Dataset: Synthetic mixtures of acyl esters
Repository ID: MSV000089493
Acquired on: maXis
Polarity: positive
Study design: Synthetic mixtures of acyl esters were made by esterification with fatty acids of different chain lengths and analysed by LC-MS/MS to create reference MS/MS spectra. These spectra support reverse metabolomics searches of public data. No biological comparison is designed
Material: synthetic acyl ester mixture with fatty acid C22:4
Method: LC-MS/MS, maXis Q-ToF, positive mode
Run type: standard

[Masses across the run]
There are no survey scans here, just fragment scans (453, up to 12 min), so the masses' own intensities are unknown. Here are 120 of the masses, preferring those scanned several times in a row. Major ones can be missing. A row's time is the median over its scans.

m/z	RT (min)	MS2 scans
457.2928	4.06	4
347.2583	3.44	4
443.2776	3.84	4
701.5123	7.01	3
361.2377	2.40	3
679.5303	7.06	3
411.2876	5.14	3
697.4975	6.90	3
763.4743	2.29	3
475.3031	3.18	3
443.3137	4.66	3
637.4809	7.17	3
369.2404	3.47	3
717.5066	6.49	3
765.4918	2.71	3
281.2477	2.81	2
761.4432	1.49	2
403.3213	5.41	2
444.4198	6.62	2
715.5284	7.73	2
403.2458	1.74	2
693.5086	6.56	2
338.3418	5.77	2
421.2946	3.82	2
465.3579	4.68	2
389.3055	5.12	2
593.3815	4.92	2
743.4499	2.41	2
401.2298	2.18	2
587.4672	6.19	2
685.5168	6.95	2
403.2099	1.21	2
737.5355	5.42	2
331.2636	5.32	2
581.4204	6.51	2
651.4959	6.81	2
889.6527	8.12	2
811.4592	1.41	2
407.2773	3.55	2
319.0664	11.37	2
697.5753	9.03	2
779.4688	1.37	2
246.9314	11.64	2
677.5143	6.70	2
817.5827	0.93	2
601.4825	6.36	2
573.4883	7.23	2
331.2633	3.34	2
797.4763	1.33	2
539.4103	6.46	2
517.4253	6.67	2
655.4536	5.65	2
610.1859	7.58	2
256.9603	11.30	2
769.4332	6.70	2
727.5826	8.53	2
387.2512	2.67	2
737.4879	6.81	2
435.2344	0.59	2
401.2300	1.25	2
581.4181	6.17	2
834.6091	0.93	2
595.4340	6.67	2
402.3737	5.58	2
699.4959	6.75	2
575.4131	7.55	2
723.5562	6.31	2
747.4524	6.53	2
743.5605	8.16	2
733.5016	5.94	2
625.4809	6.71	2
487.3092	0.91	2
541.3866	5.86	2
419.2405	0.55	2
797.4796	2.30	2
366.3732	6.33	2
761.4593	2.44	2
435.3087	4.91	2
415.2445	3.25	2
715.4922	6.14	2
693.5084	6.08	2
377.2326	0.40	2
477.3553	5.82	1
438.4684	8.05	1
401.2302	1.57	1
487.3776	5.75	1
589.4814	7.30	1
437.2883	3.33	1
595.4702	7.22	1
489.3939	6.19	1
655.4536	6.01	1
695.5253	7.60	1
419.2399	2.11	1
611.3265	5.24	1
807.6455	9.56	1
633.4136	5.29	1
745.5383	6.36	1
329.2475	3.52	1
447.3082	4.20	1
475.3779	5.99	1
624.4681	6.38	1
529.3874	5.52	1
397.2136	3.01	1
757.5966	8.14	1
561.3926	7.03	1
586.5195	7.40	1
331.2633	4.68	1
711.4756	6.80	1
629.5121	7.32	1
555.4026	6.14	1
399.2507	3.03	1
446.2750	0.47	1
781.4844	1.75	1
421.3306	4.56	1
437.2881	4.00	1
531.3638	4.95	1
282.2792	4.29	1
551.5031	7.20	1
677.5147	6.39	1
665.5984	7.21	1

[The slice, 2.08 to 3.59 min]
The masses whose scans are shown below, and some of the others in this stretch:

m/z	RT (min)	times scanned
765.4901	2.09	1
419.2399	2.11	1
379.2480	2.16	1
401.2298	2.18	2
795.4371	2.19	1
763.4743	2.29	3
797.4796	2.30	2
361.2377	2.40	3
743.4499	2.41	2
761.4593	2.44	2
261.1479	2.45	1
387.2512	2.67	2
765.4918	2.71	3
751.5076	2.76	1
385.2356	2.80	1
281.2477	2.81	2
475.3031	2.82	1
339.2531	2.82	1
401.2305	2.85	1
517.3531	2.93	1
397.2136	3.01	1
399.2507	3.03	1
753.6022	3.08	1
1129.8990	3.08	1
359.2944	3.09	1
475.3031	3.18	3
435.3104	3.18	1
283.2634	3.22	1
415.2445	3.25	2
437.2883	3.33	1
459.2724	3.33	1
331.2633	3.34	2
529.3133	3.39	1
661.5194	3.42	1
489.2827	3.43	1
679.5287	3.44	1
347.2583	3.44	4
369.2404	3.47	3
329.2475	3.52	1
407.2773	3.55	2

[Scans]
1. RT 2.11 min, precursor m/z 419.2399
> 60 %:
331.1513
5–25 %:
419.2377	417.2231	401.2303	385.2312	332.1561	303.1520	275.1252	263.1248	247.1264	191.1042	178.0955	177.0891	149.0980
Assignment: No confident formula. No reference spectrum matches.

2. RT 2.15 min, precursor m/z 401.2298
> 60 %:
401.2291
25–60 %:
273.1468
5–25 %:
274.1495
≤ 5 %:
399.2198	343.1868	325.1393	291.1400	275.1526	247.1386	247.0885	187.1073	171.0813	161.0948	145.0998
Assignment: Tentative composition C22H34NaO5+.

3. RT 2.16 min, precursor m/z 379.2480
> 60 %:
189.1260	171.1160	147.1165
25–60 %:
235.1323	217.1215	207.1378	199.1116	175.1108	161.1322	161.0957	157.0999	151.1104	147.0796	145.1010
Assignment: Ion C22H35O5+, likely [M+H]+ of C22H34O5; structure open.
Annotated peaks: 235.1323: C14H19O3+ | 217.1215: C14H17O2+ | 207.1378: C13H19O2+ | 199.1116: C14H15O+ | 189.1260: C13H17O+ | 175.1108: C12H15O+ | 171.1160: C13H15+ | 161.1322: C12H17+ | 161.0957: C11H13O+ | 157.0999: C12H13+ | 147.0796: C10H11O+

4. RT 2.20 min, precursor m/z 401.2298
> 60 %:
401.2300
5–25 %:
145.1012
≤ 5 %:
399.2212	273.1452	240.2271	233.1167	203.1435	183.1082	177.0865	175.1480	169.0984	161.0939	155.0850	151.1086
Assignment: Appears at about the same time as scan 3, and the two masses fit one molecule, C22H34O5, as [M+H]+ there and [M+Na]+ here. That would make the ion C22H34NaO5+.
Ranked candidates for C22H34O5 [M+Na]+: 17-F4-NeuroP, CCC=CCC(O)C=CC1C(O)CC(O)C1CC=CCC=CCCC(=O)O 0.04 | 7-F4t-NeuroP, CCC=CCC=CCC1C(O)CC(O)C1C=CC(O)CC=CCCC(=O)O 0.04 | 14-epi-14-F4t-NeuroP, CCC=CCC=CCC(O)C=CC1C(O)CC(O)C1CC=CCCC(=O)O 0.03 | something else 0.89
Annotated peaks: 401.2300: precursor | 273.1452: C15H22NaO3+ | 233.1167: C14H17O3+ | 203.1435: C14H19O+ | 175.1480: C13H19+ | 161.0939: C9H14NaO+ | 155.0850: C12H11+ | 151.1086: C8H16NaO+

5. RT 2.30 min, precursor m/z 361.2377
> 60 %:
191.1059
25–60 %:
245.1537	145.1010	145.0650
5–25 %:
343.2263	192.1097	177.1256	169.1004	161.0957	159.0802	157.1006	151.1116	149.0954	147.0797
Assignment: Ion formula C22H33O4+; adduct and structure open.
Annotated peaks: 343.2263: C22H31O3+ (H2O lost) | 245.1537: C16H21O2+ | 191.1059: C12H15O2+ | 169.1004: C13H13+ | 161.0957: C11H13O+ | 159.0802: C11H11O+ | 157.1006: C12H13+ | 151.1116: C10H15O+ | 149.0954: C10H13O+ | 147.0797: C10H11O+ | 145.0650: C10H9O+

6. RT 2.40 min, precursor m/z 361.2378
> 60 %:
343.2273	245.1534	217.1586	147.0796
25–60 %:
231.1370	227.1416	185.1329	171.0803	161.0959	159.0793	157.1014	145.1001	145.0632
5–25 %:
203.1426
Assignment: Ion C22H33O4+, likely [M+H]+ of C22H32O4; structure open.
Annotated peaks: 245.1534: C16H21O2+ | 231.1370: C15H19O2+ | 217.1586: C15H21O+ | 203.1426: C14H19O+ | 185.1329: C14H17+ | 171.0803: C12H11O+ | 161.0959: C11H13O+ | 159.0793: C11H11O+ | 157.1014: C12H13+ | 147.0796: C10H11O+

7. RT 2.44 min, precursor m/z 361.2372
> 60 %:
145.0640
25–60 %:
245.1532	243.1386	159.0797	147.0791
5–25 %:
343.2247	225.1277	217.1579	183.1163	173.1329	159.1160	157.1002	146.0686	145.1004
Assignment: Ion C22H33O4+, likely [M+H]+ of C22H32O4; structure open.
Annotated peaks: 245.1532: C16H21O2+ | 217.1579: C15H21O+ | 183.1163: C14H15+ | 173.1329: C13H17+ | 159.1160: C12H15+ | 159.0797: C11H11O+ | 157.1002: C12H13+ | 145.0640: C10H9O+

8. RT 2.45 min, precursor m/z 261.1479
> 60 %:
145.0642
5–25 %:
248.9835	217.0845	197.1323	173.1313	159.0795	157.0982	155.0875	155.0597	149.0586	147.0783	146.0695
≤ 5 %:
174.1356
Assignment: By mass alone: 145.0642 C10H9O+. Formula candidates: C16H21O3+ 0.14. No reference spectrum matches.

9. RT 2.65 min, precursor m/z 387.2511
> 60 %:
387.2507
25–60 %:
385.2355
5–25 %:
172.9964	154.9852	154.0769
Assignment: Tentative composition C22H36NaO4+.

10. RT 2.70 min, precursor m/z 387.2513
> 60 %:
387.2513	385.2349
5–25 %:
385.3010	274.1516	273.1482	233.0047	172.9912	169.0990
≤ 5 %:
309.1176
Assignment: Tentative composition C22H36NaO4+. This scan alone may not settle the call.

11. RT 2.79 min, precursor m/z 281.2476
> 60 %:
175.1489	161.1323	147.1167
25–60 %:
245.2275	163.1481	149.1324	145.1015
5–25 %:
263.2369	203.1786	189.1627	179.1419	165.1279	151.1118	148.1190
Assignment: Ion C18H33O2+, likely [M+H]+ of C18H32O2; structure open.
Annotated peaks: 263.2369: C18H31O+ (H2O lost) | 203.1786: C15H23+ | 179.1419: C12H19O+ | 165.1279: C11H17O+ | 163.1481: C12H19+ | 151.1118: C10H15O+ | 149.1324: C11H17+

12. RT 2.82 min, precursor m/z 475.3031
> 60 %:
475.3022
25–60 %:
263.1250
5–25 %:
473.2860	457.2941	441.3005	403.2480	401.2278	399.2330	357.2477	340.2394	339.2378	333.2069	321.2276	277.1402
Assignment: No confident formula. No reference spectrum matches.

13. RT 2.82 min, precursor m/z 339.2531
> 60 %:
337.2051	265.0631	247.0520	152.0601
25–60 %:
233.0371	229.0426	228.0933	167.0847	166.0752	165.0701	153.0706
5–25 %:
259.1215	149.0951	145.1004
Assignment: Ion formula C20H35O4+; adduct and structure open. This scan alone may not settle the call. Much of the strong signal is not assigned to this ion.

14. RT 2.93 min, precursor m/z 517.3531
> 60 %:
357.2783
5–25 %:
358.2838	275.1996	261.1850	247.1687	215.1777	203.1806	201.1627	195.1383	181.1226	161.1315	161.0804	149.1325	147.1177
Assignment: Tentative composition C31H49O6+. Likely class: Steroids and steroid derivatives.
Annotated peaks: 357.2783: C24H37O2+ | 275.1996: C18H27O2+ | 261.1850: C17H25O2+ | 247.1687: C16H23O2+ | 201.1627: C15H21+ | 195.1383: C12H19O2+ | 181.1226: C11H17O2+ | 161.1315: C12H17+ | 161.0804: C7H13O4+ | 149.1325: C11H17+

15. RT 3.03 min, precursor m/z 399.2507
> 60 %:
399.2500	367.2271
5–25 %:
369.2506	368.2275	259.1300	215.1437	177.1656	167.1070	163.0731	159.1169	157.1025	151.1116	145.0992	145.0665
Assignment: By mass alone: 159.1169 C12H15+, 151.1116 C10H15O+. No confident formula. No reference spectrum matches.

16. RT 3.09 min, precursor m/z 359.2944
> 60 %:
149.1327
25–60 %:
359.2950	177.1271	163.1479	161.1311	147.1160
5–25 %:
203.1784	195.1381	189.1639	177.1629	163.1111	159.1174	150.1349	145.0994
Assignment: Tentatively Lithocholic acid, CC(CCC(=O)O)C1CCC2C3CCC4CC(O)CCC4(C)C3CCC12C or a related isomer (C24H40O3, [M+H-H2O]+). Likely class: Steroids and steroid derivatives.
Annotated peaks: 359.2950: precursor | 203.1784: C15H23+ | 195.1381: C12H19O2+ | 189.1639: C14H21+ | 177.1629: C13H21+ | 177.1271: C12H17O+ | 163.1479: C12H19+ | 163.1111: C11H15O+ | 159.1174: C12H15+ | 149.1327: C11H17+

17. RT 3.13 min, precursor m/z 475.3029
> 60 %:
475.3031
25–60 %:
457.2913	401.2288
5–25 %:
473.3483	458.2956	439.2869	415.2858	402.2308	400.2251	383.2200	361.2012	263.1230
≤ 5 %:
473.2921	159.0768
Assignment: Tentative composition C26H44NaO6+.

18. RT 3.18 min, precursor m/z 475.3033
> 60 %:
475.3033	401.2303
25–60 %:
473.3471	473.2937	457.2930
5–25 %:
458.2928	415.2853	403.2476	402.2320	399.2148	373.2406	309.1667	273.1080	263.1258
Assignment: Tentative composition C26H44NaO6+.

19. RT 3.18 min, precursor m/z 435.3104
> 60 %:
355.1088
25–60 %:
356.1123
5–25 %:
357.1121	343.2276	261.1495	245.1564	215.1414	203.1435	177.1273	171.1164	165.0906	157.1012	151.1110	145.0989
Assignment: Tentative composition C26H43O5+. Much of the strong signal is not assigned to this ion.

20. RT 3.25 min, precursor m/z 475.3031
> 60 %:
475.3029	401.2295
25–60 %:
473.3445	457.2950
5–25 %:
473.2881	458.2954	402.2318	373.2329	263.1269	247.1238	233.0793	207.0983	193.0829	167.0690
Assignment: Tentative composition C26H44NaO6+.

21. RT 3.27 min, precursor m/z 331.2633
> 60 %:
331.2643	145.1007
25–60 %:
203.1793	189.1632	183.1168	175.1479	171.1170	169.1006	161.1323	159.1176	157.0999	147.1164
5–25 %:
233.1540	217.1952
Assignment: Ion C22H35O2+, likely [M+H]+ of C22H34O2; structure open.
Annotated peaks: 331.2643: precursor | 233.1540: C15H21O2+ (C7H14 lost) | 217.1952: C16H25+ | 203.1793: C15H23+ | 189.1632: C14H21+ | 175.1479: C13H19+ | 171.1170: C13H15+ | 169.1006: C13H13+ | 161.1323: C12H17+ | 157.0999: C12H13+

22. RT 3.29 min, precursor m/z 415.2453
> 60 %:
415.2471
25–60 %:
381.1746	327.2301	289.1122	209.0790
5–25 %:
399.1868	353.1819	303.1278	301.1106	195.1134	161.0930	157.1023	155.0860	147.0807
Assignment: Tentative composition C23H36NaO5+.

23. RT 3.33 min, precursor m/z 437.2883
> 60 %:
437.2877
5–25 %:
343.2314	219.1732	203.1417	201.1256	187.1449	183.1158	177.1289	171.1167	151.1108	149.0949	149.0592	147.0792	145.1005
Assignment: By mass alone: 171.1167 C13H15+. No confident formula. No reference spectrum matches.

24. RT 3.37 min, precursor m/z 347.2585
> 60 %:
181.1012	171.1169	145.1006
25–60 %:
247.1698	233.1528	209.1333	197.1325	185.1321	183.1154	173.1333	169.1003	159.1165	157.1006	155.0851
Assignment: Ion formula C22H35O3+; adduct and structure open.
Annotated peaks: 233.1528: C15H21O2+ | 185.1321: C14H17+ | 181.1012: C14H13+ | 171.1169: C13H15+ | 169.1003: C13H13+ | 159.1165: C12H15+ | 157.1006: C12H13+ | 155.0851: C12H11+

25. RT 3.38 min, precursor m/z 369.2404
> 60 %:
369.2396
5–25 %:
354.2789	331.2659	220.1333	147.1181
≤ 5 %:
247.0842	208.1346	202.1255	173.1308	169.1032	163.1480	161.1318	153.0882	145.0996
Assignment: Ion formula C22H34NaO3+; adduct and structure open. This ion alone may not settle the call.

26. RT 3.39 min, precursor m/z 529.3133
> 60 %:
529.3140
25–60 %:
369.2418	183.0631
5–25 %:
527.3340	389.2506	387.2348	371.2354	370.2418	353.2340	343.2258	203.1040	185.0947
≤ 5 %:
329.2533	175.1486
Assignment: Tentative composition C29H46NaO7+.
Ranked candidates for C29H46O7 [M+Na]+: COC(=O)CCCCC(=O)OCC=C(C)CCC1C(C)=CCC2C(C)(COC(C)=O)CC(O)CC12C (in silico) 0.11 | something else 0.89
Annotated peaks: 529.3140: precursor | 389.2506: C18H38NaO7+ | 387.2348: C18H36NaO7+ | 371.2354: C27H31O+ | 369.2418: C24H33O3+ | 343.2258: C22H31O3+ | 203.1040: C11H16NaO2+ | 185.0947: C13H13O+ | 183.0631: C7H12NaO4+ | 175.1486: C13H19+

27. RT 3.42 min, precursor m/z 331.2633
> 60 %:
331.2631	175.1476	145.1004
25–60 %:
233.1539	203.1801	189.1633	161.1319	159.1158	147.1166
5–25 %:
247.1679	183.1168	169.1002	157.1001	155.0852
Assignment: Ion C22H35O2+, likely [M+H]+ of C22H34O2; structure open.
Annotated peaks: 331.2631: precursor | 247.1679: C16H23O2+ (C6H12 lost) | 233.1539: C15H21O2+ (C7H14 lost) | 189.1633: C14H21+ | 175.1476: C13H19+ | 169.1002: C13H13+ | 161.1319: C12H17+ | 159.1158: C12H15+ | 157.1001: C12H13+ | 155.0852: C12H11+

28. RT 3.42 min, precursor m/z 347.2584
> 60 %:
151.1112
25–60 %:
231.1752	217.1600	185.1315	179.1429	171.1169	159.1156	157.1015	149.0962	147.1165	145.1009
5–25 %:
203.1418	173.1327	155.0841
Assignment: Ion formula C22H35O3+; adduct and structure open.
Annotated peaks: 203.1418: C14H19O+ | 185.1315: C14H17+ | 179.1429: C12H19O+ | 173.1327: C13H17+ | 171.1169: C13H15+ | 159.1156: C12H15+ | 157.1015: C12H13+ | 151.1112: C10H15O+ | 149.0962: C10H13O+

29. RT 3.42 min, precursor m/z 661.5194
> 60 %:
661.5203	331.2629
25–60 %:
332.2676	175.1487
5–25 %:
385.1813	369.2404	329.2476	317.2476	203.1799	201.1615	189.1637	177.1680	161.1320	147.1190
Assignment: Comes out with scan 21, and the two masses fit one molecule, C22H34O2, as [M+H]+ there and [2M+H]+ here. The ion is then C44H69O4+.
Annotated peaks: 661.5203: precursor | 331.2629: C22H35O2+ | 329.2476: C22H33O2+ | 317.2476: C21H33O2+ | 203.1799: C15H23+ | 189.1637: C14H21+ | 175.1487: C13H19+ | 161.1320: C12H17+

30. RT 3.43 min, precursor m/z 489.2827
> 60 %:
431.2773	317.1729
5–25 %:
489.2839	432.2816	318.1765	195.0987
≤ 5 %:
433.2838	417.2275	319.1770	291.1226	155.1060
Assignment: Tentative composition C26H42NaO7+.
Annotated peaks: 489.2839: precursor | 431.2773: C26H39O5+ | 291.1226: C16H19O5+ | 195.0987: C9H16NaO3+

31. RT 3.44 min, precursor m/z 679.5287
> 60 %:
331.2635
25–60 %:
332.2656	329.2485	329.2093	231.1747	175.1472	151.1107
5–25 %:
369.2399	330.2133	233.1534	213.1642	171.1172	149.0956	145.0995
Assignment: Tentative composition C44H71O5+. This ion alone may not settle the call.

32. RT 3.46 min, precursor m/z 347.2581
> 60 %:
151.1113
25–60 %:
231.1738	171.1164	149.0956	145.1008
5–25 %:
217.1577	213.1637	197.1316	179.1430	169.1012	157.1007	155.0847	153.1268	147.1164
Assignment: Ion formula C22H35O3+; adduct and structure open.
Annotated peaks: 231.1738: C16H23O+ | 217.1577: C15H21O+ | 213.1637: C16H21+ | 179.1430: C12H19O+ | 171.1164: C13H15+ | 169.1012: C13H13+ | 157.1007: C12H13+ | 155.0847: C12H11+ | 153.1268: C10H17O+ | 151.1113: C10H15O+ | 149.0956: C10H13O+

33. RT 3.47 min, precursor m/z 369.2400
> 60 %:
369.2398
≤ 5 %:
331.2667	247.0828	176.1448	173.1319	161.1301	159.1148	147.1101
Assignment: Ion formula C22H34NaO3+; adduct and structure open. This ion alone may not settle the call.

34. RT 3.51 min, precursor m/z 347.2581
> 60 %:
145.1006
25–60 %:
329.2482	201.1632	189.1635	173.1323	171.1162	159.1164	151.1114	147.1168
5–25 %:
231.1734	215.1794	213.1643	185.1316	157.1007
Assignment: Ion formula C22H35O3+; adduct and structure open.
Annotated peaks: 231.1734: C16H23O+ | 215.1794: C16H23+ | 201.1632: C15H21+ | 189.1635: C14H21+ | 185.1316: C14H17+ | 173.1323: C13H17+ | 171.1162: C13H15+ | 159.1164: C12H15+ | 157.1007: C12H13+ | 151.1114: C10H15O+

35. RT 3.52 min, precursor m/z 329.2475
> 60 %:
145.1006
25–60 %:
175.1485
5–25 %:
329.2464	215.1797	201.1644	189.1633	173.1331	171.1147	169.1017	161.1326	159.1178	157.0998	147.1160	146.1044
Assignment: Likely the lipid FA 22:6 (C22H32O2, [M+H]+).
Annotated peaks: 329.2464: precursor | 215.1797: C16H23+ | 201.1644: C15H21+ | 189.1633: C14H21+ | 175.1485: C13H19+ | 173.1331: C13H17+ | 169.1017: C13H13+ | 161.1326: C12H17+

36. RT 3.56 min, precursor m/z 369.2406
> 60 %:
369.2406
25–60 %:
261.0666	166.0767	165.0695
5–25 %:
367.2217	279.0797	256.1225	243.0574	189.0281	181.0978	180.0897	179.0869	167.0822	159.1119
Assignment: Ion formula C22H34NaO3+; adduct and structure open. This ion alone may not settle the call.
Annotated peaks: 369.2406: precursor | 166.0767: C13H10+• | 165.0695: C13H9+

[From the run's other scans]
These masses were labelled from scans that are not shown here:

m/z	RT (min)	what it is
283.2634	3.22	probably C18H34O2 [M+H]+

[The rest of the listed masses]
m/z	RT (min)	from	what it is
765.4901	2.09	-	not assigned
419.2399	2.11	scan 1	not assigned
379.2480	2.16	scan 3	probably C22H34O5 [M+H]+
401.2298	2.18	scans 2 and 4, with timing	probably [M+Na]+ of the molecule that gives 379.2480 (C22H34O5)
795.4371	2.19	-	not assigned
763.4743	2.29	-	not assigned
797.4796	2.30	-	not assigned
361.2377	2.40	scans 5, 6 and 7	probably C22H32O4 [M+H]+
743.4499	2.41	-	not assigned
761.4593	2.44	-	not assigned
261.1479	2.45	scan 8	not assigned
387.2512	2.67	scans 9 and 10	tentatively C22H36NaO4+
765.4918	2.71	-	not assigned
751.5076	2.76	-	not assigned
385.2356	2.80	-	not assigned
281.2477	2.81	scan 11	probably C18H32O2 [M+H]+
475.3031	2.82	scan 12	not assigned
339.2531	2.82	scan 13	probably C20H35O4+ (the spectrum may be mixed)
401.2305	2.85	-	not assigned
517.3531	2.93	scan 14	tentatively C31H49O6+
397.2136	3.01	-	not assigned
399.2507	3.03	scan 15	not assigned
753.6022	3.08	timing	probably [2M+H]+ of the molecule that gives 359.2944 (tentatively Lithocholic acid or an isomer)
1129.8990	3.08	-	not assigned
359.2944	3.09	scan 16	tentatively Lithocholic acid or an isomer, C24H40O3 [M+H-H2O]+
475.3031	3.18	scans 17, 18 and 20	tentatively C26H44NaO6+
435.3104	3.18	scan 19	tentatively C26H43O5+ (the spectrum may be mixed)
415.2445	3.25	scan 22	tentatively C23H36NaO5+
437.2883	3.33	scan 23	not assigned
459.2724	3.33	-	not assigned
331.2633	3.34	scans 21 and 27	probably C22H34O2 [M+H]+
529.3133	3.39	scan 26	tentatively C29H46NaO7+
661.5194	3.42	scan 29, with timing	probably [2M+H]+ of the molecule that gives 331.2633 (C22H34O2)
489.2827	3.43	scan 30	tentatively C26H42NaO7+
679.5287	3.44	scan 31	tentatively C44H71O5+
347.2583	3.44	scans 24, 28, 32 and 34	C22H35O3+
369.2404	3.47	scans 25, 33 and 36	probably C22H34NaO3+
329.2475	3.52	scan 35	likely FA 22:6, C22H32O2 [M+H]+
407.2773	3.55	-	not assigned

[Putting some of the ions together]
- At 2.16 min, 2 masses probably come from one molecule, C22H34O5: 379.2480 [M+H]+ and 401.2298 [M+Na]+.
- At 3.09 min, 2 masses probably come from one molecule, tentatively Lithocholic acid or an isomer (C24H40O3): 359.2944 [M+H-H2O]+ and 753.6022 [2M+H]+.
- At 3.34 min, 2 masses probably come from one molecule, C22H34O2: 331.2633 [M+H]+ and 661.5194 [2M+H]+.